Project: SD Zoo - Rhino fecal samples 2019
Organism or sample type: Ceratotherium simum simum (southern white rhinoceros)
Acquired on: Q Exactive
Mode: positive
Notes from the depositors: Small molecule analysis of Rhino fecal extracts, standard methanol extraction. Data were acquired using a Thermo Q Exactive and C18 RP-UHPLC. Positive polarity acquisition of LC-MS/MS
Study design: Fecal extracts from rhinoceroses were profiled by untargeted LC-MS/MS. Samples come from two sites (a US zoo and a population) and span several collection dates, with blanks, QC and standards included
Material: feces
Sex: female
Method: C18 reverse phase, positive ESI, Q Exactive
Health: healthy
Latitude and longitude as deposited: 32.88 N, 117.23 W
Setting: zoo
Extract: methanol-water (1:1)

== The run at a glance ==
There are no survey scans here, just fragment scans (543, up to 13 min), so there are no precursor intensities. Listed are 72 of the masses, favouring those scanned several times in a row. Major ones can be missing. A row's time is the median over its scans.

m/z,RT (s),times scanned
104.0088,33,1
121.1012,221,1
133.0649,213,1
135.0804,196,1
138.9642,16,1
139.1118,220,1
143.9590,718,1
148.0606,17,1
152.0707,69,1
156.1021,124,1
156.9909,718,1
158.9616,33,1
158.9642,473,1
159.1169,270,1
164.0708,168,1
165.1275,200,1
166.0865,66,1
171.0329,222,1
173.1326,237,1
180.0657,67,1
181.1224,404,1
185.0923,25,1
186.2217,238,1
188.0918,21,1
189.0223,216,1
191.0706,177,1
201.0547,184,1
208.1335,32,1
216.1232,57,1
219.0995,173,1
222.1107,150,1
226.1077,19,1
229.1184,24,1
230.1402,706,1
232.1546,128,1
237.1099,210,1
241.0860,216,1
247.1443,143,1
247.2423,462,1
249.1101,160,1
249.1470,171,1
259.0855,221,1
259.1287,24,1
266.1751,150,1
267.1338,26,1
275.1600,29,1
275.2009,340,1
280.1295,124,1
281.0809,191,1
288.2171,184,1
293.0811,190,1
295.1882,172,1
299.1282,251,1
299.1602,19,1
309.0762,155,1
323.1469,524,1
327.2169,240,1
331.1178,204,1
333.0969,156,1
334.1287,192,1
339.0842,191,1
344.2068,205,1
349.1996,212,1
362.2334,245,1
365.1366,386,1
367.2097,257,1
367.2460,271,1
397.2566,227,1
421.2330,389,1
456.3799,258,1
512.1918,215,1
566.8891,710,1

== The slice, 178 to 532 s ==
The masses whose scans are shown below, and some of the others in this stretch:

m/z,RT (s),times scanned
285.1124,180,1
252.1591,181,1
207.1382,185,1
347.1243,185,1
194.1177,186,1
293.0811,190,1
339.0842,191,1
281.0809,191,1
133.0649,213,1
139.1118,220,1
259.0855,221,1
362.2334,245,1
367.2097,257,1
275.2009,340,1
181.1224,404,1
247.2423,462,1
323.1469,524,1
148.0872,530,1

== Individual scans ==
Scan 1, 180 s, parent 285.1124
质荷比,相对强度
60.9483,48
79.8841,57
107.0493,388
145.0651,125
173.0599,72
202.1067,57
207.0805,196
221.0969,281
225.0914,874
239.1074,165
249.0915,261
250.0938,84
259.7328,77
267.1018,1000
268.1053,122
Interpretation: C17H17O4+; most likely C17H16O4 as [M+H]+. No structure assigned. (p = 0.95).
Assigned peaks: m/z 267.1018 C17H15O3+ (loss of H2O) | m/z 249.0915 C17H13O2+ (loss of 2 H2O) | m/z 239.1074 C16H15O2+ (loss of CH2O2) | m/z 225.0914 C15H13O2+ (loss of C2H4O2) | m/z 221.0969 C16H13O+ (loss of CH2O2 + H2O) | m/z 207.0805 C15H11O+ (loss of C2H6O3) | m/z 173.0599 C11H9O2+ | m/z 145.0651 C10H9O+ | m/z 107.0493 C7H7O+

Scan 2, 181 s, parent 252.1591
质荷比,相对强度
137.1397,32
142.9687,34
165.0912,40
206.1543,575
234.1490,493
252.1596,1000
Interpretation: C14H22NO3+; most likely C14H21NO3 as [M+H]+. No structure assigned. (p = 0.85).
Assigned peaks: m/z 252.1596 C14H22NO3+ (precursor) | m/z 234.1490 C14H20NO2+ (loss of H2O) | m/z 206.1543 C13H20NO+ (loss of CH2O2) | m/z 165.0912 C10H13O2+ (loss of C4H9NO)

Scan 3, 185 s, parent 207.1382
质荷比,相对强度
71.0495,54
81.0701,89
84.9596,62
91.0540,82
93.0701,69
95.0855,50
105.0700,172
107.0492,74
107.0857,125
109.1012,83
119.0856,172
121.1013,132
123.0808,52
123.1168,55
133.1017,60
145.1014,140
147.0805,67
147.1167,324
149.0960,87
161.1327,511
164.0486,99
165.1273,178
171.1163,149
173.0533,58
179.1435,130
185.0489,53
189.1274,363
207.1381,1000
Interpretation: Composition C13H19O2+; not identified further. (p = 1.00).
Assigned peaks: m/z 207.1381 C13H19O2+ (precursor) | m/z 189.1274 C13H17O+ (loss of H2O) | m/z 179.1435 C12H19O+ (loss of CO) | m/z 171.1163 C13H15+ (loss of 2 H2O) | m/z 165.1273 C11H17O+ (loss of C2H2O) | m/z 161.1327 C12H17+ (loss of CH2O2) | m/z 149.0960 C10H13O+ (loss of C3H6O) | m/z 147.1167 C11H15+ (loss of C2H4O2) | m/z 147.0805 C10H11O+ (loss of C3H8O) | m/z 145.1014 C11H13+ (loss of C2H6O2) | m/z 133.1017 C10H13+ (loss of C3H6O2) | m/z 123.1168 C9H15+ (loss of C4H4O2) | m/z 123.0808 C8H11O+ (loss of C5H8O) | m/z 121.1013 C9H13+ (loss of C4H6O2) | m/z 119.0856 C9H11+ (loss of C4H8O2) | m/z 109.1012 C8H13+ (loss of C5H6O2) | m/z 107.0857 C8H11+ | m/z 107.0492 C7H7O+ | m/z 105.0700 C8H9+ | m/z 95.0855 C7H11+ | m/z 93.0701 C7H9+ | m/z 91.0540 C7H7+ | m/z 81.0701 C6H9+ | m/z 71.0495 C4H7O+

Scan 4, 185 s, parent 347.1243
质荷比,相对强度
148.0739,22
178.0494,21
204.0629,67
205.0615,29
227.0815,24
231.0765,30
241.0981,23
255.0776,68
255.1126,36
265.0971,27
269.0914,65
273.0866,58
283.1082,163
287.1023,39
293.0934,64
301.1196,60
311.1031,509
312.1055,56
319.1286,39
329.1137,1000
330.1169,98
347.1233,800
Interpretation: C17H19N2O6+; most likely C17H18N2O6 as [M+H]+. No structure assigned. (p = 0.90).
Possible structures for C17H18N2O6 [M+H]+ (probability): O=Cc1cc(CCC(=O)O)c(Cc2[nH]c(C=O)cc2CCC(=O)O)[nH]1, p=0.21 | something else, p=0.79
Assigned peaks: m/z 347.1233 C17H19N2O6+ (precursor) | m/z 329.1137 C17H17N2O5+ (loss of H2O) | m/z 311.1031 C17H15N2O4+ (loss of 2 H2O) | m/z 301.1196 C16H17N2O4+ (loss of CH2O2) | m/z 293.0934 C17H13N2O3+ (loss of 3 H2O) | m/z 283.1082 C16H15N2O3+ (loss of CH2O2 + H2O) | m/z 273.0866 C14H13N2O4+ (loss of C3H6O2) | m/z 255.0776 C14H11N2O3+ (loss of C3H8O3)

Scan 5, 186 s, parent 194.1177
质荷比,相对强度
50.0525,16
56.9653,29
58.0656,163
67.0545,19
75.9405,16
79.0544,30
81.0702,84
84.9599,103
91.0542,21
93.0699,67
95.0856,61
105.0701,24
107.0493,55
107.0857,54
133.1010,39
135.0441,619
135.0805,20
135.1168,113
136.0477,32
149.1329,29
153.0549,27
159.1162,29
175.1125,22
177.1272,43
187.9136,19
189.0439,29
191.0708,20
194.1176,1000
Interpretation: Composition C11H16NO2+; not identified further. (p = 1.00).
Assigned peaks: m/z 194.1176 C11H16NO2+ (precursor) | m/z 135.1168 C10H15+ (loss of CHNO2) | m/z 135.0441 C8H7O2+ (loss of C3H9N) | m/z 133.1010 C10H13+ (loss of CH3NO2) | m/z 107.0857 C8H11+ (loss of C3H5NO2) | m/z 107.0493 C7H7O+ (loss of C4H9NO) | m/z 95.0856 C7H11+ (loss of C4H5NO2) | m/z 93.0699 C7H9+ | m/z 81.0702 C6H9+ | m/z 79.0544 C6H7+ | m/z 58.0656 C3H8N+

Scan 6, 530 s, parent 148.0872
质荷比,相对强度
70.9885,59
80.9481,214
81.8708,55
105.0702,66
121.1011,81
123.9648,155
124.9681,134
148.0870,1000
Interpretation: Tentative composition C8H10N3+. A better scan would help confirm this.

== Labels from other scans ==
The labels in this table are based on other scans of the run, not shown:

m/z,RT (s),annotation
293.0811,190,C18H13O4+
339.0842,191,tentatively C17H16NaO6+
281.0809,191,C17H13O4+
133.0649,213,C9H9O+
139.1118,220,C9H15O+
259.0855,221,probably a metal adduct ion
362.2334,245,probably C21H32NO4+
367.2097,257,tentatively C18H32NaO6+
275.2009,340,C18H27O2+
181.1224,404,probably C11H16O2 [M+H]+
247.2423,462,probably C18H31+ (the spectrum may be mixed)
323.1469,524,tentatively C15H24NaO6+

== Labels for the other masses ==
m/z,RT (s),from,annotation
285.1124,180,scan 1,probably C17H16O4 [M+H]+
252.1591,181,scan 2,probably C14H21NO3 [M+H]+
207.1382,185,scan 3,C13H19O2+
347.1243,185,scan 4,probably C17H18N2O6 [M+H]+
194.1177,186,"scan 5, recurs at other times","C11H16NO2+ (perhaps background, or a peak's tail)"
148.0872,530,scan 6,tentatively C8H10N3+